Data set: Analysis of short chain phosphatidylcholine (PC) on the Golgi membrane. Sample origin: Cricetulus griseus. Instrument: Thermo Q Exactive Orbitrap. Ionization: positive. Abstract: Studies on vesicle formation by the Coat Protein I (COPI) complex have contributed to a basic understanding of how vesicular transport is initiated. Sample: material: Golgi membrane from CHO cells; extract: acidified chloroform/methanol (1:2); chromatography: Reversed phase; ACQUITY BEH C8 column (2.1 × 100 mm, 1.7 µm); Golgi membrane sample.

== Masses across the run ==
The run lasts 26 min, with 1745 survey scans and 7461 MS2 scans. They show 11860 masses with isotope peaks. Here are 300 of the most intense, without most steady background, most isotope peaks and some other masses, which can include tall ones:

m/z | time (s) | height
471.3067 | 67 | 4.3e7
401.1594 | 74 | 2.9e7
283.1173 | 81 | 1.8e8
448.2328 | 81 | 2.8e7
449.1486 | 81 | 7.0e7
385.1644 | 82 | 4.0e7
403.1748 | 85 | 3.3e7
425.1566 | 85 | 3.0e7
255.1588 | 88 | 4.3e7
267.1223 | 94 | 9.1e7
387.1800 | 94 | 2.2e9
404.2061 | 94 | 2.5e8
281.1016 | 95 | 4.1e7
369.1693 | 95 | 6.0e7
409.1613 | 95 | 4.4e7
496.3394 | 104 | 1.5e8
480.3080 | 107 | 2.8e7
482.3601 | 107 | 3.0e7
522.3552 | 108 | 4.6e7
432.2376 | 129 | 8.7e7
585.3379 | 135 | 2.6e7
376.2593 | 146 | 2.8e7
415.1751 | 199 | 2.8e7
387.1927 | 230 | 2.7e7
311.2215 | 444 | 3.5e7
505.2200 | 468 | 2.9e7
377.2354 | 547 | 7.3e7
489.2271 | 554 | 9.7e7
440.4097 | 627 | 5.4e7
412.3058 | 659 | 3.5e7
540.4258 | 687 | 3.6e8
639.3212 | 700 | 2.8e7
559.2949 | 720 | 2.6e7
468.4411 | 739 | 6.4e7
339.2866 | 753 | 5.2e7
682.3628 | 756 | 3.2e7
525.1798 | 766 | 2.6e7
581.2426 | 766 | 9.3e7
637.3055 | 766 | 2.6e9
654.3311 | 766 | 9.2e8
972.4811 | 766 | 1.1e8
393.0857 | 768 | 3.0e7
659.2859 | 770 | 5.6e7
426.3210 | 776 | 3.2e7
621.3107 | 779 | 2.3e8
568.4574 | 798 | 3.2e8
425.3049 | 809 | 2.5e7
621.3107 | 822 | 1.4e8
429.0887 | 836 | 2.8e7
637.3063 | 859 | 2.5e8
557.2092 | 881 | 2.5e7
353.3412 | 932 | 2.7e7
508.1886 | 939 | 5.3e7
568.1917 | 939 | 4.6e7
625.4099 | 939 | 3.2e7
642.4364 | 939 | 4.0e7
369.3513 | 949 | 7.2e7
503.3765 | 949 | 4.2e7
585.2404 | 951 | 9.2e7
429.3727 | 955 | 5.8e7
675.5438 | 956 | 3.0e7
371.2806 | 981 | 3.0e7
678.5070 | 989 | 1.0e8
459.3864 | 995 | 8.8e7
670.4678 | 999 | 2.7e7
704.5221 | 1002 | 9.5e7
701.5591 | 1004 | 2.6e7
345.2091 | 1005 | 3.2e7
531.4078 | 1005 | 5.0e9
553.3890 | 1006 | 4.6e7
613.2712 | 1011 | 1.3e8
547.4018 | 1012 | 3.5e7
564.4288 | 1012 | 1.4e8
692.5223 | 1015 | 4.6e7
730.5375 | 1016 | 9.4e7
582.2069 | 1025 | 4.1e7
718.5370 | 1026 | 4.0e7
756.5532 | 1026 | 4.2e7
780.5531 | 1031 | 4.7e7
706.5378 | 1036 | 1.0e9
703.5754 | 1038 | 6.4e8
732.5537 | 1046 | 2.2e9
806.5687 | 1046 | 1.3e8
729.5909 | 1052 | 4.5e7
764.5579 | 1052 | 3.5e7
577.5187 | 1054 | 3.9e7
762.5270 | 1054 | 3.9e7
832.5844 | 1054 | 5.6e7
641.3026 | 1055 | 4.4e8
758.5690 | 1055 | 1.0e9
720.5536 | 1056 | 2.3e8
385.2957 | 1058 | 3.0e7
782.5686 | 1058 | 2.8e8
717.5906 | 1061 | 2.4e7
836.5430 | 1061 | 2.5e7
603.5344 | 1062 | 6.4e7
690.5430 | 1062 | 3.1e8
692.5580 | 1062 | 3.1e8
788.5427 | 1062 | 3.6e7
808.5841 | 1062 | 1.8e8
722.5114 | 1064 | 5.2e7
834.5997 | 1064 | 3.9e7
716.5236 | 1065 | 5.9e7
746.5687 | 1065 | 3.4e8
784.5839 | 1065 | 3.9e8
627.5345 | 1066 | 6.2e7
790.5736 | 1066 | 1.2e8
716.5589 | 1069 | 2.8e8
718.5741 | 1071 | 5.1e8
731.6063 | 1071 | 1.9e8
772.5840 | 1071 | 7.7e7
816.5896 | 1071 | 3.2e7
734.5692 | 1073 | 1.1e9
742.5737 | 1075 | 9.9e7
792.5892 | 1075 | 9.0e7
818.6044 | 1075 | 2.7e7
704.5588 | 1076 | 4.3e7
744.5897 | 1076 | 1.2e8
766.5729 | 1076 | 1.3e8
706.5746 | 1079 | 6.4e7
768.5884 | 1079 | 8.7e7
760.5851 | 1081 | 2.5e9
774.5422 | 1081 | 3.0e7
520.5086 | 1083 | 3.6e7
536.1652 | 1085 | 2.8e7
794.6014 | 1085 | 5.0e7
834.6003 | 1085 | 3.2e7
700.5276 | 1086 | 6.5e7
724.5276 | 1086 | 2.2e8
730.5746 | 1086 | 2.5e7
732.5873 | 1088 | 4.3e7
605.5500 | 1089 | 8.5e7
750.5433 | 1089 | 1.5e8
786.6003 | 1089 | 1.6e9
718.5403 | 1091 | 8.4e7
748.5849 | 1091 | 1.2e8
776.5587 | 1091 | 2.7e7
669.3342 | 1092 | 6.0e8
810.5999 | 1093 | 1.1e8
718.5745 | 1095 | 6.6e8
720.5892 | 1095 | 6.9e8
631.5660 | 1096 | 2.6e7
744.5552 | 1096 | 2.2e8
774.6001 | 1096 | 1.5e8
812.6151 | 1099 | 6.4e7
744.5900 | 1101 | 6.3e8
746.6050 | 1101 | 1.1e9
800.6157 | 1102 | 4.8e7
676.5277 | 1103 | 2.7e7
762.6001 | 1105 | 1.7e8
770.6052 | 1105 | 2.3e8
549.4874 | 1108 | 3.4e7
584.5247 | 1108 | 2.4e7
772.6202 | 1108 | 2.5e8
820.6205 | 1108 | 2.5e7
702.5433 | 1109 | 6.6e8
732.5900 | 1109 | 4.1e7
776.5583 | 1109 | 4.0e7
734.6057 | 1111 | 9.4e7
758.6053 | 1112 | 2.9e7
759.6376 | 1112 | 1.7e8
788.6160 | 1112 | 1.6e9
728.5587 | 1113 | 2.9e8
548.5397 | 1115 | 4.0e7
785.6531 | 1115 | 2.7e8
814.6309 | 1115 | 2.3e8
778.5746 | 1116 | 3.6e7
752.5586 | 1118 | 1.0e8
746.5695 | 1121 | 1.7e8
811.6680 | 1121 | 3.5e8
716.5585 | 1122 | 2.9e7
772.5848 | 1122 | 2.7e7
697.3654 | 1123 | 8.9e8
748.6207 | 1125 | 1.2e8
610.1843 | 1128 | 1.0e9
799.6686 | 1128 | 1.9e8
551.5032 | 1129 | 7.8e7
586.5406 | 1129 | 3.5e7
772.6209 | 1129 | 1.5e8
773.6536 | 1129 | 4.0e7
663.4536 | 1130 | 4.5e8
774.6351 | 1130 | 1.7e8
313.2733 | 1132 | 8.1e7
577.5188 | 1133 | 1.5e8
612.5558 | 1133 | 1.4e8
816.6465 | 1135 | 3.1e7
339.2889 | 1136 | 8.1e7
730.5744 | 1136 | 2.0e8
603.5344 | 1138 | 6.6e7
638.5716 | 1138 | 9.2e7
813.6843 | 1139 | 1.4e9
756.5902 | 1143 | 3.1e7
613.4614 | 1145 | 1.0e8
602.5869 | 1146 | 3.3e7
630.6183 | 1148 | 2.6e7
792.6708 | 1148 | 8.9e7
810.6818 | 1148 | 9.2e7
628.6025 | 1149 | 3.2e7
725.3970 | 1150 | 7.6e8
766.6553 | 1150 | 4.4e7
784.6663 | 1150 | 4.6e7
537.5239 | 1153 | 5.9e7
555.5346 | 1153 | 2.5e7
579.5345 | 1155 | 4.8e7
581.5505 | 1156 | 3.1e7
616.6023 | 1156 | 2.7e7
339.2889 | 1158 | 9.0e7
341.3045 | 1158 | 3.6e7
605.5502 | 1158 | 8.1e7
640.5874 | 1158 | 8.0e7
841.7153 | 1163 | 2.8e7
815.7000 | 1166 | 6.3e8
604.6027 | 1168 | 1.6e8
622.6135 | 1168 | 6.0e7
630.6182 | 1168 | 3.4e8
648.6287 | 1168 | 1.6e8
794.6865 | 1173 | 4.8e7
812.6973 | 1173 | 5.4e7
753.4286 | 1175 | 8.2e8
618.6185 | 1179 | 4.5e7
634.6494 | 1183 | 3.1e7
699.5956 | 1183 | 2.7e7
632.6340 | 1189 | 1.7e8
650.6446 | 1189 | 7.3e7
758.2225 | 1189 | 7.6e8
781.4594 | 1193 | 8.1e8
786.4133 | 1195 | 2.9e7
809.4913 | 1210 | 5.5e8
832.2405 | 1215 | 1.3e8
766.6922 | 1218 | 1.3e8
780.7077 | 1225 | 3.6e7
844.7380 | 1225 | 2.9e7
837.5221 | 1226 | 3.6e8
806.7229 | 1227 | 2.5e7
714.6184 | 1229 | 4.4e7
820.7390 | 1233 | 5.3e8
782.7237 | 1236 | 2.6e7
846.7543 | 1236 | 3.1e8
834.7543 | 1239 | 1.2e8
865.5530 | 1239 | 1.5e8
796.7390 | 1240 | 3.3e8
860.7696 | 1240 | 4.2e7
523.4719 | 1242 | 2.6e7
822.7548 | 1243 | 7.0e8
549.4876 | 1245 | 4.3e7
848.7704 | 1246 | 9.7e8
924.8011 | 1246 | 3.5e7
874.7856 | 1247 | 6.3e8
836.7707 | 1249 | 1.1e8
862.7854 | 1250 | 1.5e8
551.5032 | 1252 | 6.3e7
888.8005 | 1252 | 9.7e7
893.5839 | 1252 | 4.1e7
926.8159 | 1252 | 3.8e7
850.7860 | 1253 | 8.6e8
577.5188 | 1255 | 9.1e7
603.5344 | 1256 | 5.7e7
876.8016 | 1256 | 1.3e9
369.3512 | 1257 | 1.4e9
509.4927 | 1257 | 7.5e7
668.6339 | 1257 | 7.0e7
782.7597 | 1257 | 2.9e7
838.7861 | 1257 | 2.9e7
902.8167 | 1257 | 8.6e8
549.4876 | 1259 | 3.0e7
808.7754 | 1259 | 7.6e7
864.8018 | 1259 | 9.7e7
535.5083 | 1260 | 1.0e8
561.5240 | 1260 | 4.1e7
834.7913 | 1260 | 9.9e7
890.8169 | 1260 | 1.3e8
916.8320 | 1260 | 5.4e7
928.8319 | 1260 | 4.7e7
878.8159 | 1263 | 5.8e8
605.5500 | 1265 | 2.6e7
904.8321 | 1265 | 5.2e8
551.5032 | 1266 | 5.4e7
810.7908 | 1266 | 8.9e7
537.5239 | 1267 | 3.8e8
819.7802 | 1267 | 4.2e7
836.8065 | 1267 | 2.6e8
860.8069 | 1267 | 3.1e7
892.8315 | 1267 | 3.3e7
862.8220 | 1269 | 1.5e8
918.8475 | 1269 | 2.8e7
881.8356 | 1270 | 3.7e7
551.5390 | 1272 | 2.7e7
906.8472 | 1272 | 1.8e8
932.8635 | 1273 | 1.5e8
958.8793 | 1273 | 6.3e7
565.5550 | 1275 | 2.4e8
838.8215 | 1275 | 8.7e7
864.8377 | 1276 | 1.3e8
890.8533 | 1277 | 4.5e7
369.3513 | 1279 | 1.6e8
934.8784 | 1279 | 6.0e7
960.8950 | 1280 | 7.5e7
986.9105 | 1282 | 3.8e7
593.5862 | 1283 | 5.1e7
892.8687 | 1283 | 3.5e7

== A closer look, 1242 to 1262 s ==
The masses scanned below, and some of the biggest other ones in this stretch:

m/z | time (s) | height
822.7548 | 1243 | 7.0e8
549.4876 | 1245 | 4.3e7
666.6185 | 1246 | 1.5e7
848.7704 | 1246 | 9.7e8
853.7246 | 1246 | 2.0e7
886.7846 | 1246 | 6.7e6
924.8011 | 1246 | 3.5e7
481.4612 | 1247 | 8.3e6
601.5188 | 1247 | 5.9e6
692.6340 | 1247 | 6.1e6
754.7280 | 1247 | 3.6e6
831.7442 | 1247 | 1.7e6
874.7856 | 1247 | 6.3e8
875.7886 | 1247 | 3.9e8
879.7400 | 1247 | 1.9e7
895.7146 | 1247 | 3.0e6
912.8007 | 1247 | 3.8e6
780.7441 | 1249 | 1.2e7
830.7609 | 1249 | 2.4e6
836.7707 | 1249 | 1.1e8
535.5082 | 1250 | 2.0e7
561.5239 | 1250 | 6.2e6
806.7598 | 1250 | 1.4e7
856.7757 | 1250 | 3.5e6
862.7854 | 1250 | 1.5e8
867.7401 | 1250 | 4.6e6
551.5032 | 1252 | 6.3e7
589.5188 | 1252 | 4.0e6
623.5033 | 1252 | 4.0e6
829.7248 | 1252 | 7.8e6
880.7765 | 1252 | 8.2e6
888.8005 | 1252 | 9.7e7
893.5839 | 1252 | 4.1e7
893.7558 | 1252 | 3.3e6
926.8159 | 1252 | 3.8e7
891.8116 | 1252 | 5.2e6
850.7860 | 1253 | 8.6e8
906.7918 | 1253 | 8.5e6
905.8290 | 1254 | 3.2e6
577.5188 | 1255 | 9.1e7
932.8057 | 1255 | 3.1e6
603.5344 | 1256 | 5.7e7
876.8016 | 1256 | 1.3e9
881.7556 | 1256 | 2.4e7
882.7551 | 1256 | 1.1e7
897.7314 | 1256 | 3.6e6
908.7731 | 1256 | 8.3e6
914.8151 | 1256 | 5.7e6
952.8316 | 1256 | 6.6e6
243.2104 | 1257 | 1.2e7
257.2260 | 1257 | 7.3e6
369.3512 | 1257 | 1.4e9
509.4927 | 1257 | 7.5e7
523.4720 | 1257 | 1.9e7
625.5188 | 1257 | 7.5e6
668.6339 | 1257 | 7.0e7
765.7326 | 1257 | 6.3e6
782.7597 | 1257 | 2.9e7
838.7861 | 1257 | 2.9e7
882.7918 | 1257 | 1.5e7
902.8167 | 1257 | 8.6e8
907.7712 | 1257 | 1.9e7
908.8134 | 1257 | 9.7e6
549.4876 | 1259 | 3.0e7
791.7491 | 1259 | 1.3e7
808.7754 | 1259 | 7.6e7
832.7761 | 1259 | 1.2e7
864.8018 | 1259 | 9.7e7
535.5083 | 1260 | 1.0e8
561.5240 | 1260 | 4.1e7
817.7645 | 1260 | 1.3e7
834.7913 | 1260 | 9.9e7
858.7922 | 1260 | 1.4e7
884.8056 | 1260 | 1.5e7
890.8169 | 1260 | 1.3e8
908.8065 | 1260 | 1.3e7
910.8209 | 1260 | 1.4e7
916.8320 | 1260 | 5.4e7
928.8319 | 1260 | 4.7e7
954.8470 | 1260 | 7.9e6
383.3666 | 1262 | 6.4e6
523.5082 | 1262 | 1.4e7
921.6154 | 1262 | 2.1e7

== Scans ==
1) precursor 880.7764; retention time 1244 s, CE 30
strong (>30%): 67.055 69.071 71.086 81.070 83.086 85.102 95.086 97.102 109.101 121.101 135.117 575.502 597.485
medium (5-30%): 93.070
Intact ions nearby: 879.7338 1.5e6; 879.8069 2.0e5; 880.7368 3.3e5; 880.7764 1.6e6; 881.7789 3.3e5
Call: Tentative composition C57H102NO5+.
Peak assignments:
  135.117 = C10H15+
  121.101 = C9H13+
  109.101 = C8H13+
  97.102 = C7H13+
  95.086 = C7H11+
  93.070 = C7H9+
  85.102 = C6H13+
  83.086 = C6H11+
  81.070 = C6H9+
  71.086 = C5H11+
  69.071 = C5H9+
  67.055 = C5H7+

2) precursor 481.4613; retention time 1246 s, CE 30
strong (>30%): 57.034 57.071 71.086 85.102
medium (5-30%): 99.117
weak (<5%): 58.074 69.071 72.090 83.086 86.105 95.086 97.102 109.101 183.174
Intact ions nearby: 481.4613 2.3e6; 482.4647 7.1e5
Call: Fragments with one fitting formula: 99.117 C7H15+, 85.102 C6H13+, 71.086 C5H11+. No confident formula. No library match.

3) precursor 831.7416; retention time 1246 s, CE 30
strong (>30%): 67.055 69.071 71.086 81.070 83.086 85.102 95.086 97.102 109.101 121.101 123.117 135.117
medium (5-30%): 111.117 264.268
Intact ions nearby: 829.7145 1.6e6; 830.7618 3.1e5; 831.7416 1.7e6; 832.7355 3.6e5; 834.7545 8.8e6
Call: Tentative composition C53H99O6+.
Peak assignments:
  135.117 = C10H15+
  121.101 = C9H13+
  111.117 = C8H15+
  109.101 = C8H13+
  97.102 = C7H13+
  95.086 = C7H11+
  85.102 = C6H13+
  83.086 = C6H11+
  81.070 = C6H9+
  71.086 = C5H11+
  69.071 = C5H9+
  67.055 = C5H7+

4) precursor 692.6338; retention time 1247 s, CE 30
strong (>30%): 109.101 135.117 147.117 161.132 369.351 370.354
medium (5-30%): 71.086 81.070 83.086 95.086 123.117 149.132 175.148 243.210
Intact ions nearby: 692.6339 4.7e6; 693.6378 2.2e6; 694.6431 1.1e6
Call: Lipid: CE 20:3 (C47H78O2, [M+NH4]+).
Peak assignments:
  243.210 = C18H27+
  175.148 = C13H19+
  161.132 = C12H17+
  149.132 = C11H17+
  147.117 = C11H15+
  135.117 = C10H15+
  109.101 = C8H13+
  95.086 = C7H11+
  83.086 = C6H11+
  81.070 = C6H9+
  71.086 = C5H11+

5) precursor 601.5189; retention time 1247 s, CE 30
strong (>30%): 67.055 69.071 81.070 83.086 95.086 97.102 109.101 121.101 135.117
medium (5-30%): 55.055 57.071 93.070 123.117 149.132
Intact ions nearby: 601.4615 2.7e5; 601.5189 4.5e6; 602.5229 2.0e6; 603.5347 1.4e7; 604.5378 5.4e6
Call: Ion C39H69O4+, likely [M+H-H2O]+ of C39H70O5; structure open. Likely class: Glycerolipids.
Peak assignments:
  149.132 = C11H17+
  135.117 = C10H15+
  121.101 = C9H13+
  109.101 = C8H13+
  97.102 = C7H13+
  95.086 = C7H11+
  93.070 = C7H9+
  83.086 = C6H11+
  81.070 = C6H9+
  69.071 = C5H9+
  67.055 = C5H7+
  57.071 = C4H9+
  55.055 = C4H7+

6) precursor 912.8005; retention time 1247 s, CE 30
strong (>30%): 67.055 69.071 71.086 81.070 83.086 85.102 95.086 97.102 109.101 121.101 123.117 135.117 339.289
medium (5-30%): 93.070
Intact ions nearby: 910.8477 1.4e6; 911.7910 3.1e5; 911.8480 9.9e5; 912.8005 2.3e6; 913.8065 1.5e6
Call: Ion C58H106NO6+, likely [M+NH4]+ of C58H102O6; structure open. Likely class: Glycerolipids.
Peak assignments:
  135.117 = C10H15+
  121.101 = C9H13+
  109.101 = C8H13+
  97.102 = C7H13+
  95.086 = C7H11+
  93.070 = C7H9+
  85.102 = C6H13+
  83.086 = C6H11+
  81.070 = C6H9+
  71.086 = C5H11+
  69.071 = C5H9+
  67.055 = C5H7+

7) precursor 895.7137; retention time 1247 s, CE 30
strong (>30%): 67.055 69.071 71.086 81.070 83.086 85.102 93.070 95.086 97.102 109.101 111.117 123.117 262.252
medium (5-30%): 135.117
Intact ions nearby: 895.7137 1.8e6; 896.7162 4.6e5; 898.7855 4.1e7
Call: Fragments with one fitting formula: 135.117 C10H15+, 111.117 C8H15+, 109.101 C8H13+, 97.102 C7H13+, 95.086 C7H11+, 93.070 C7H9+, 85.102 C6H13+, 83.086 C6H11+, 81.070 C6H9+, 71.086 C5H11+, 69.071 C5H9+, 67.055 C5H7+. No confident formula. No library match.

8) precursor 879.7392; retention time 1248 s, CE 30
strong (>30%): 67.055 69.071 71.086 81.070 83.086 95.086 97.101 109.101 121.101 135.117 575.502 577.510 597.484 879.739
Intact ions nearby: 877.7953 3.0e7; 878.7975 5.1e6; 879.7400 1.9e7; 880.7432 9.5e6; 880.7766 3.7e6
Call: Ion C55H100NaO6+, likely [M+Na]+ of C55H100O6; structure open. Likely class: Glycerolipids.
Peak assignments:
  879.739 = C55H100NaO6+ (precursor)
  575.502 = C35H68NaO4+
  135.117 = C10H15+
  121.101 = C9H13+
  109.101 = C8H13+
  97.101 = C7H13+
  95.086 = C7H11+
  83.086 = C6H11+
  81.070 = C6H9+
  71.086 = C5H11+
  69.071 = C5H9+
  67.055 = C5H7+

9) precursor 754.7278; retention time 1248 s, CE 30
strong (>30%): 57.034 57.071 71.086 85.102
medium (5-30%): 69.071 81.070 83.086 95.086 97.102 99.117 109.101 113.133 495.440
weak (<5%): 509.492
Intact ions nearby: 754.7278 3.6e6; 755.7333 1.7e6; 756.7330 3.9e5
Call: Ion C47H96NO5+, likely [M+NH4]+ of C47H92O5; structure open. Likely class: Glycerolipids.
Peak assignments:
  113.133 = C8H17+
  109.101 = C8H13+
  99.117 = C7H15+
  97.102 = C7H13+
  95.086 = C7H11+
  85.102 = C6H13+
  83.086 = C6H11+
  81.070 = C6H9+
  71.086 = C5H11+
  69.071 = C5H9+
  57.071 = C4H9+
  57.034 = C3H5O+

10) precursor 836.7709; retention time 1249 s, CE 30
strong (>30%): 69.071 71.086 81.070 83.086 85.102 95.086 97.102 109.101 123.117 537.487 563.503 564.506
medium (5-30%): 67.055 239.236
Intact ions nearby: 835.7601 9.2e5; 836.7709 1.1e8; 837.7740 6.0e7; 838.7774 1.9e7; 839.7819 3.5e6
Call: [M+NH4]+ of TG 49:1, C52H98O6 (rule-based lipid annotation). Sum composition; the individual chains are not resolved.
Peak assignments:
  563.503 = C36H67O4+
  537.487 = C34H65O4+
  239.236 = C16H31O+
  109.101 = C8H13+
  97.102 = C7H13+
  95.086 = C7H11+
  85.102 = C6H13+
  83.086 = C6H11+
  81.070 = C6H9+
  71.086 = C5H11+
  69.071 = C5H9+
  67.055 = C5H7+

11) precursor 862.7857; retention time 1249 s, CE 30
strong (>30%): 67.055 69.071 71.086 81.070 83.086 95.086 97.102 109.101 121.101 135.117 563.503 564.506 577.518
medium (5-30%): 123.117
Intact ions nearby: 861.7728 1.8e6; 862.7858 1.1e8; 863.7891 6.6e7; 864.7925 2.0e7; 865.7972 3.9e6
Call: Level 3: TG 51:2 | C54H100O6 | [M+NH4]+.
Peak assignments:
  577.518 = C37H69O4+
  563.503 = C36H67O4+
  135.117 = C10H15+
  121.101 = C9H13+
  109.101 = C8H13+
  97.102 = C7H13+
  95.086 = C7H11+
  83.086 = C6H11+
  81.070 = C6H9+
  71.086 = C5H11+
  69.071 = C5H9+
  67.055 = C5H7+

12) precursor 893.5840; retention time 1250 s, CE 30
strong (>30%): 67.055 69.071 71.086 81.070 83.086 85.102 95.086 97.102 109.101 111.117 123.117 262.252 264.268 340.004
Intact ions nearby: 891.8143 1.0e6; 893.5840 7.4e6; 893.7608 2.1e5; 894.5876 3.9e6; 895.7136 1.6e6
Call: Fragments with one fitting formula: 111.117 C8H15+, 109.101 C8H13+, 97.102 C7H13+, 95.086 C7H11+, 85.102 C6H13+, 83.086 C6H11+, 81.070 C6H9+, 71.086 C5H11+, 69.071 C5H9+, 67.055 C5H7+. No confident formula. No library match.

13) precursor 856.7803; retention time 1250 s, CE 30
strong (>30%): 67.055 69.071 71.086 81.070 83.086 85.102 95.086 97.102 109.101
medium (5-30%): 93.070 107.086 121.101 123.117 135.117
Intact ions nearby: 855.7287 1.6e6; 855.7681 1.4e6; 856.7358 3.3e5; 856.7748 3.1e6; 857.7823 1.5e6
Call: Fragments with one fitting formula: 135.117 C10H15+, 121.101 C9H13+, 109.101 C8H13+, 107.086 C8H11+, 97.102 C7H13+, 95.086 C7H11+, 93.070 C7H9+, 85.102 C6H13+, 83.086 C6H11+, 81.070 C6H9+, 71.086 C5H11+, 69.071 C5H9+, 67.055 C5H7+. No confident formula. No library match.

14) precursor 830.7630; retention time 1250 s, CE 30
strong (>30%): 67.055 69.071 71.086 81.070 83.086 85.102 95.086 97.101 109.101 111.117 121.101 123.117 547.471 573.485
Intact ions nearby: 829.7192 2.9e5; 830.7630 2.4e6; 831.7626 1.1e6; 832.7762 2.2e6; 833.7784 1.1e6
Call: Tentative composition C53H100NO5+.
Peak assignments:
  547.471 = C35H63O4+
  121.101 = C9H13+
  111.117 = C8H15+
  109.101 = C8H13+
  97.101 = C7H13+
  95.086 = C7H11+
  85.102 = C6H13+
  83.086 = C6H11+
  81.070 = C6H9+
  71.086 = C5H11+
  69.071 = C5H9+
  67.055 = C5H7+

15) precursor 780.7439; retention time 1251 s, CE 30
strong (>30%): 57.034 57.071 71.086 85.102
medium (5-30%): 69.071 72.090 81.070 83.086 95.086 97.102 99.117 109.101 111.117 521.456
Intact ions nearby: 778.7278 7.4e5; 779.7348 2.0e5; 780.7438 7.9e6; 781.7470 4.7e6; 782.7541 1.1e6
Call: Ion C49H98NO5+, likely [M+NH4]+ of C49H94O5; structure open. Likely class: Glycerolipids.
Peak assignments:
  111.117 = C8H15+
  109.101 = C8H13+
  99.117 = C7H15+
  97.102 = C7H13+
  95.086 = C7H11+
  85.102 = C6H13+
  83.086 = C6H11+
  81.070 = C6H9+
  71.086 = C5H11+
  69.071 = C5H9+
  57.071 = C4H9+
  57.034 = C3H5O+

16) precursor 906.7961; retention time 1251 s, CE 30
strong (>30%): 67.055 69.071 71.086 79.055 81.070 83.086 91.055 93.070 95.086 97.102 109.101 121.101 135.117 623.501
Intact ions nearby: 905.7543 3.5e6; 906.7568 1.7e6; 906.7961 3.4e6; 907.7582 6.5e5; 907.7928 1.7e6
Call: Fragments with one fitting formula: 135.117 C10H15+, 121.101 C9H13+, 109.101 C8H13+, 97.102 C7H13+, 95.086 C7H11+, 93.070 C7H9+, 91.055 C7H7+, 83.086 C6H11+, 81.070 C6H9+, 79.055 C6H7+, 71.086 C5H11+, 69.071 C5H9+, 67.055 C5H7+. No confident formula. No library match.

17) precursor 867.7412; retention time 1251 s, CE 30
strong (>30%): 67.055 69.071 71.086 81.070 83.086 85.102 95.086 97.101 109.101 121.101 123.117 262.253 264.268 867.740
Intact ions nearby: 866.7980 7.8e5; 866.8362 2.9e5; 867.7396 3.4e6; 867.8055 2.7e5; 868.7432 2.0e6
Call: Elutes with scan 11, and the two masses fit one molecule, C54H100O6, as [M+NH4]+ there and [M+Na]+ here. That would make the ion C54H100NaO6+.
Peak assignments:
  867.740 = C54H100NaO6+ (precursor)
  121.101 = C9H13+
  109.101 = C8H13+
  97.101 = C7H13+
  95.086 = C7H11+
  85.102 = C6H13+
  83.086 = C6H11+
  81.070 = C6H9+
  71.086 = C5H11+
  69.071 = C5H9+
  67.055 = C5H7+

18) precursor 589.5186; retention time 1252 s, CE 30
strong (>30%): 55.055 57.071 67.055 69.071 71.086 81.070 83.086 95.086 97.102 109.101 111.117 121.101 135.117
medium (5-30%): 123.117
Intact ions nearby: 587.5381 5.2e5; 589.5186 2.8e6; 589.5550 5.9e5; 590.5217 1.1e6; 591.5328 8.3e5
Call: Ion formula C38H69O4+; adduct and structure open. Likely class: Glycerolipids.
Peak assignments:
  135.117 = C10H15+
  121.101 = C9H13+
  111.117 = C8H15+
  109.101 = C8H13+
  97.102 = C7H13+
  95.086 = C7H11+
  83.086 = C6H11+
  81.070 = C6H9+
  71.086 = C5H11+
  69.071 = C5H9+
  67.055 = C5H7+
  57.071 = C4H9+
  55.055 = C4H7+

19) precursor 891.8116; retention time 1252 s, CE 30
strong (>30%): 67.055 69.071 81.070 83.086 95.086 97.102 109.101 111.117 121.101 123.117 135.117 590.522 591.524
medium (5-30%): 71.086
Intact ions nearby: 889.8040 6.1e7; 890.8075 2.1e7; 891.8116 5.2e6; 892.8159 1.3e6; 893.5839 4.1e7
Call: Fragments with one fitting formula: 135.117 C10H15+, 121.101 C9H13+, 111.117 C8H15+, 109.101 C8H13+, 97.102 C7H13+, 95.086 C7H11+, 83.086 C6H11+, 81.070 C6H9+, 71.086 C5H11+, 69.071 C5H9+, 67.055 C5H7+. No confident formula. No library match.

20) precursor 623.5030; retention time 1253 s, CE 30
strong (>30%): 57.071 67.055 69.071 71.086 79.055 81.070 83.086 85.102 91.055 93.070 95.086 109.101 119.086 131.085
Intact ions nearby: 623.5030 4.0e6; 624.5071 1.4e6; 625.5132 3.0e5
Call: Tentative composition C41H67O4+.
Peak assignments:
  131.085 = C10H11+
  119.086 = C9H11+
  109.101 = C8H13+
  95.086 = C7H11+
  93.070 = C7H9+
  91.055 = C7H7+
  85.102 = C6H13+
  83.086 = C6H11+
  81.070 = C6H9+
  79.055 = C6H7+
  71.086 = C5H11+
  69.071 = C5H9+
  67.055 = C5H7+
  57.071 = C4H9+

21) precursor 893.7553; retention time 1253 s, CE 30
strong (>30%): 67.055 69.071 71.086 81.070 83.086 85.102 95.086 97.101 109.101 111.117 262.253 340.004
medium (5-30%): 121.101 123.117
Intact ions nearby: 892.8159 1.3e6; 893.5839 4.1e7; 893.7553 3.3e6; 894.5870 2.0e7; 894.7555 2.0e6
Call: Tentative composition C56H102NaO6+.
Peak assignments:
  121.101 = C9H13+
  111.117 = C8H15+
  109.101 = C8H13+
  97.101 = C7H13+
  95.086 = C7H11+
  85.102 = C6H13+
  83.086 = C6H11+
  81.070 = C6H9+
  71.086 = C5H11+
  69.071 = C5H9+
  67.055 = C5H7+

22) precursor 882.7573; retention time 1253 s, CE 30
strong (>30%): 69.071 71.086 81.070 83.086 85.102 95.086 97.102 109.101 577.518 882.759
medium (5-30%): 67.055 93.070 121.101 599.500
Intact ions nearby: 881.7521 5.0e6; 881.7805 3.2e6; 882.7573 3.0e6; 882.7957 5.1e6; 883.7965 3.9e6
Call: Fragments with one fitting formula: 121.101 C9H13+, 109.101 C8H13+, 97.102 C7H13+, 95.086 C7H11+, 93.070 C7H9+, 85.102 C6H13+, 83.086 C6H11+, 81.070 C6H9+, 71.086 C5H11+, 69.071 C5H9+, 67.055 C5H7+. No confident formula. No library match. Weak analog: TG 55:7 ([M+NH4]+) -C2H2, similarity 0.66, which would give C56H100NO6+. The spectrum may be mixed.

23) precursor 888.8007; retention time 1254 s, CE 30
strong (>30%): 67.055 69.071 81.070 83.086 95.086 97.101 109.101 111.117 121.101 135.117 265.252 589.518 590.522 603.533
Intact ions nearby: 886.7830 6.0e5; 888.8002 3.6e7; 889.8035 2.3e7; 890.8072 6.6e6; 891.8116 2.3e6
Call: Level 3: TG 53:3 | C56H102O6 | [M+NH4]+.
Peak assignments:
  589.518 = C38H69O4+
  135.117 = C10H15+
  121.101 = C9H13+
  111.117 = C8H15+
  109.101 = C8H13+
  97.101 = C7H13+
  95.086 = C7H11+
  83.086 = C6H11+
  81.070 = C6H9+
  69.071 = C5H9+
  67.055 = C5H7+

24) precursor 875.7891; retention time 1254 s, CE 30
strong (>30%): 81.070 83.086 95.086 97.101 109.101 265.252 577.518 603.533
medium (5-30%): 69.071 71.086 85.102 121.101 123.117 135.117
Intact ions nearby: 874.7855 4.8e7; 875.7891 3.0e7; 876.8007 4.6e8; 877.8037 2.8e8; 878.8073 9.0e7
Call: Fragments with one fitting formula: 135.117 C10H15+, 121.101 C9H13+, 109.101 C8H13+, 97.101 C7H13+, 95.086 C7H11+, 85.102 C6H13+, 83.086 C6H11+, 81.070 C6H9+, 71.086 C5H11+, 69.071 C5H9+. No confident formula. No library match.

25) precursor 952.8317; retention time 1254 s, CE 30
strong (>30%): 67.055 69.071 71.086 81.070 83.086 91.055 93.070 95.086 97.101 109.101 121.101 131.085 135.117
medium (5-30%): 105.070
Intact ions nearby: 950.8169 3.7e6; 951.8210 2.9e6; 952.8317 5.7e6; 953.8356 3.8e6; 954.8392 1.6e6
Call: Tentative composition C61H110NO6+.
Peak assignments:
  135.117 = C10H15+
  131.085 = C10H11+
  121.101 = C9H13+
  109.101 = C8H13+
  105.070 = C8H9+
  97.101 = C7H13+
  95.086 = C7H11+
  93.070 = C7H9+
  91.055 = C7H7+
  83.086 = C6H11+
  81.070 = C6H9+
  71.086 = C5H11+
  69.071 = C5H9+
  67.055 = C5H7+

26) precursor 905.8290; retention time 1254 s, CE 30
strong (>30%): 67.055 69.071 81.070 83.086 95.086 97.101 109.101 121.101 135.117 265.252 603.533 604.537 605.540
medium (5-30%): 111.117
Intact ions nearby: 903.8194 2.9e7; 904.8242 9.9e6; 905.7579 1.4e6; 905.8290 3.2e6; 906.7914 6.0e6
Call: Ion formula C56H109N2O6+; adduct and structure open. Another ion of the same compound would help confirm this.
Peak assignments:
  603.533 = C34H71N2O6+
  135.117 = C10H15+
  121.101 = C9H13+
  111.117 = C8H15+
  109.101 = C8H13+
  97.101 = C7H13+
  95.086 = C7H11+
  83.086 = C6H11+
  81.070 = C6H9+
  69.071 = C5H9+
  67.055 = C5H7+

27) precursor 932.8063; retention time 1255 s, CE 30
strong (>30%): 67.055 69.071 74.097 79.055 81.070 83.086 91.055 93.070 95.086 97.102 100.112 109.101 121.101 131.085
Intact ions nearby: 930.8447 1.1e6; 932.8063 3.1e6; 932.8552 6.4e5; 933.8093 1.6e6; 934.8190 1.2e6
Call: Fragments with one fitting formula: 131.085 C10H11+, 121.101 C9H13+, 109.101 C8H13+, 100.112 C6H14N+, 97.102 C7H13+, 95.086 C7H11+, 93.070 C7H9+, 91.055 C7H7+, 83.086 C6H11+, 81.070 C6H9+, 79.055 C6H7+, 74.097 C4H12N+, 69.071 C5H9+, 67.055 C5H7+. No confident formula. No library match.

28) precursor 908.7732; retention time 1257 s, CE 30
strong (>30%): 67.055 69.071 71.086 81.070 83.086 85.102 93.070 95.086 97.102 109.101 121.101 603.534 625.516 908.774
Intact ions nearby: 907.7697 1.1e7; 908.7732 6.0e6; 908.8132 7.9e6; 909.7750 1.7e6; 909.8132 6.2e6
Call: Tentative composition C57H104NaO6+. The spectrum may be mixed.

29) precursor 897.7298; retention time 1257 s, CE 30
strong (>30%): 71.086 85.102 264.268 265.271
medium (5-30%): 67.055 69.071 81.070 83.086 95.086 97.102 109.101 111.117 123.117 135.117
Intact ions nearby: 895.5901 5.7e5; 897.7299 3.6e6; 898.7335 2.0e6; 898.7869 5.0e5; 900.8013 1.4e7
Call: Fragments with one fitting formula: 135.117 C10H15+, 111.117 C8H15+, 109.101 C8H13+, 97.102 C7H13+, 95.086 C7H11+, 85.102 C6H13+, 83.086 C6H11+, 81.070 C6H9+, 71.086 C5H11+, 69.071 C5H9+, 67.055 C5H7+. No confident formula. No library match.

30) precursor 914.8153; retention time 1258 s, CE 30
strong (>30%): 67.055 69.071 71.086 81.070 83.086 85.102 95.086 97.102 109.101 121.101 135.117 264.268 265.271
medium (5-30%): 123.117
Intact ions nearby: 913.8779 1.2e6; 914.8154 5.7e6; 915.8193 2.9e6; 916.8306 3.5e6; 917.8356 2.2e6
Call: Tentative composition C58H108NO6+.
Peak assignments:
  264.268 = C18H34N+
  135.117 = C10H15+
  121.101 = C9H13+
  109.101 = C8H13+
  97.102 = C7H13+
  95.086 = C7H11+
  85.102 = C6H13+
  83.086 = C6H11+
  81.070 = C6H9+
  71.086 = C5H11+
  69.071 = C5H9+
  67.055 = C5H7+

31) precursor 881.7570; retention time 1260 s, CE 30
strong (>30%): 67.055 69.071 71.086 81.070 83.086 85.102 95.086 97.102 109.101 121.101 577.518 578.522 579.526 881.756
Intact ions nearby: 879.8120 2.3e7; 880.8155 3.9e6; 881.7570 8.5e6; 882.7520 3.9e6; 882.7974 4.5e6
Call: Tentative composition C55H102NaO6+.
Peak assignments:
  881.756 = C55H102NaO6+ (precursor)
  121.101 = C9H13+
  109.101 = C8H13+
  97.102 = C7H13+
  95.086 = C7H11+
  85.102 = C6H13+
  83.086 = C6H11+
  81.070 = C6H9+
  71.086 = C5H11+
  69.071 = C5H9+
  67.055 = C5H7+

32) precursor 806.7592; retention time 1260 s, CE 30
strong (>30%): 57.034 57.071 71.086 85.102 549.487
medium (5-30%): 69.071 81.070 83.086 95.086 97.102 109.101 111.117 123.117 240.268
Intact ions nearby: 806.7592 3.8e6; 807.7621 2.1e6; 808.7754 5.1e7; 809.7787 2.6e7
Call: Ion C51H100NO5+, likely [M+NH4]+ of C51H96O5; structure open.
Peak assignments:
  549.487 = C35H65O4+
  240.268 = C16H34N+
  111.117 = C8H15+
  109.101 = C8H13+
  97.102 = C7H13+
  95.086 = C7H11+
  85.102 = C6H13+
  83.086 = C6H11+
  81.070 = C6H9+
  71.086 = C5H11+
  69.071 = C5H9+
  57.071 = C4H9+
  57.034 = C3H5O+

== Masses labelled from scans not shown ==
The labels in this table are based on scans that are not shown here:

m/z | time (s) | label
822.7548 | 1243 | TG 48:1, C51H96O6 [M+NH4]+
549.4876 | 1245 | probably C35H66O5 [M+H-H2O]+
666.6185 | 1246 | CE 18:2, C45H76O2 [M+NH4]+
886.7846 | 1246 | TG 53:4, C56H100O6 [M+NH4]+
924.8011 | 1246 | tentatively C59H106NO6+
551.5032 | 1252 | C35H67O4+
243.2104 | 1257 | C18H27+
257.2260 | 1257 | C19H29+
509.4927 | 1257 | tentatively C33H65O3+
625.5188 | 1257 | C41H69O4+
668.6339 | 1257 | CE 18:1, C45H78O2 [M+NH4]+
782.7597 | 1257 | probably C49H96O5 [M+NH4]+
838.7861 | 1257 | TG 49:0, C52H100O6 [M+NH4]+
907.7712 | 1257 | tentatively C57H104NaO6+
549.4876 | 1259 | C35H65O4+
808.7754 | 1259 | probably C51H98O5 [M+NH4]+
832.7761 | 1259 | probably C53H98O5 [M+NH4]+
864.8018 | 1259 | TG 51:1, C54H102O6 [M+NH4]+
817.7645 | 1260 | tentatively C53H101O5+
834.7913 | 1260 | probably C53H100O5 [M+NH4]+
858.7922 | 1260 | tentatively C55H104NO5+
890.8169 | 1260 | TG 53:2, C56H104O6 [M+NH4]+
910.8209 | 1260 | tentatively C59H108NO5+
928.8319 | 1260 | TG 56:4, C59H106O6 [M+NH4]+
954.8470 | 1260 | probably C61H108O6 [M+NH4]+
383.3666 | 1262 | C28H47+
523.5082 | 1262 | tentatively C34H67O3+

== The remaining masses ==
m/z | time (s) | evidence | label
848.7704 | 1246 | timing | probably [M+NH4]+ of the molecule that gives 831.7442 (tentatively C53H98O6)
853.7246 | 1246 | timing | probably [M+Na]+ of the molecule that gives 831.7442 (tentatively C53H98O6)
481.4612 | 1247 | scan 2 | unknown
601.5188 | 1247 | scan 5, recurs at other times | probably C39H70O5 [M+H-H2O]+ (perhaps background, or a peak's tail)
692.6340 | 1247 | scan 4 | CE 20:3, C47H78O2 [M+NH4]+
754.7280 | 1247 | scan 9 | probably C47H92O5 [M+NH4]+
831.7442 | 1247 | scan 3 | tentatively C53H99O6+, which with 853.7246 and 848.7704 fits [M+H]+ of C53H98O6
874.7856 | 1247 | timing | probably [M+NH4]+ of the molecule that gives 879.7400 (C55H100O6)
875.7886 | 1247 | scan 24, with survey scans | probably an isotope peak of 874.7856
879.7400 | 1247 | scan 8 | probably C55H100O6 [M+Na]+
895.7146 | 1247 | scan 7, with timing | probably [M+K]+ of the molecule that gives 879.7400 (C55H100O6)
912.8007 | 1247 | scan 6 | probably C58H102O6 [M+NH4]+
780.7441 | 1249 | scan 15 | probably C49H94O5 [M+NH4]+
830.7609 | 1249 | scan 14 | tentatively C53H100NO5+
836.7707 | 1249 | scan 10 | TG 49:1, C52H98O6 [M+NH4]+
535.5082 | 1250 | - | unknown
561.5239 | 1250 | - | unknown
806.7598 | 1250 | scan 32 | probably C51H96O5 [M+NH4]+
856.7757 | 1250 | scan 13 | unknown
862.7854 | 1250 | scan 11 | TG 51:2, C54H100O6 [M+NH4]+
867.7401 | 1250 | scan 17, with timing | probably [M+Na]+ of the molecule that gives 862.7854 (TG 51:2)
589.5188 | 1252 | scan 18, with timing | C38H69O4+, probably an in-source fragment of the molecule that gives 888.8005 (TG 53:3)
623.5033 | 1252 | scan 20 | tentatively C41H67O4+
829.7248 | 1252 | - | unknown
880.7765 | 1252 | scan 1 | tentatively C57H102NO5+
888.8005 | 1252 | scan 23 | TG 53:3, C56H102O6 [M+NH4]+
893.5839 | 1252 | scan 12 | unknown
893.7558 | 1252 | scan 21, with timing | probably [M+Na]+ of the molecule that gives 888.8005 (TG 53:3)
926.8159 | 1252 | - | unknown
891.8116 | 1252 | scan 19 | unknown
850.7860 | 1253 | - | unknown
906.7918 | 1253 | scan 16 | unknown
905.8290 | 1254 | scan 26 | probably C56H109N2O6+
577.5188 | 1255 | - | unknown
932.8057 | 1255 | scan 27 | unknown
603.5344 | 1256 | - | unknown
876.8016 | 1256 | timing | probably [M+NH4]+ of the molecule that gives 881.7556 (tentatively C55H102O6)
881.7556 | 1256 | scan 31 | tentatively C55H102NaO6+, which with 876.8016 and 897.7314 fits [M+Na]+ of C55H102O6
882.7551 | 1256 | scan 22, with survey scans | probably an isotope peak of 881.7556
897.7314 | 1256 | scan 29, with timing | probably [M+K]+ of the molecule that gives 881.7556 (tentatively C55H102O6)
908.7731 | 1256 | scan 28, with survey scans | probably an isotope peak of 907.7712
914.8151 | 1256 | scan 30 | tentatively C58H108NO6+
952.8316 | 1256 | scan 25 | tentatively C61H110NO6+
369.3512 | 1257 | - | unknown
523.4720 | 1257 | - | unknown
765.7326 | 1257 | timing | probably [M+H]+ of the molecule that gives 782.7597 (C49H96O5)
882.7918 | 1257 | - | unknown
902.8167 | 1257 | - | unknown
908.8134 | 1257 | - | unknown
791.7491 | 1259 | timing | probably [M+H]+ of the molecule that gives 808.7754 (C51H98O5)
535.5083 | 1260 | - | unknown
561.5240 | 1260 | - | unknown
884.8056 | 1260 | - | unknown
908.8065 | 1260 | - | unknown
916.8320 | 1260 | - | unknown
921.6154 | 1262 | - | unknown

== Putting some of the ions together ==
- At 1247 s, 3 masses probably come from one molecule, C55H100O6: 879.7400 [M+Na]+, 874.7856 [M+NH4]+ and 895.7146 [M+K]+.
- At 1247 s, 3 masses probably come from one molecule, C53H98O6: 831.7442 [M+H]+, 853.7246 [M+Na]+ and 848.7704 [M+NH4]+.
- At 1250 s, 2 masses probably come from one molecule, TG 51:2 (C54H100O6): 862.7854 [M+NH4]+ and 867.7401 [M+Na]+.
- At 1252 s, 3 masses probably come from one molecule, TG 53:3 (C56H102O6): 888.8005 [M+NH4]+, 893.7558 [M+Na]+ and 589.5188 fragment.
- At 1256 s, 3 masses probably come from one molecule, C55H102O6: 881.7556 [M+Na]+, 876.8016 [M+NH4]+ and 897.7314 [M+K]+.
- At 1257 s, 2 masses probably come from one molecule, C49H96O5: 782.7597 [M+NH4]+ and 765.7326 [M+H]+.
- At 1259 s, 2 masses probably come from one molecule, C51H98O5: 808.7754 [M+NH4]+ and 791.7491 [M+H]+.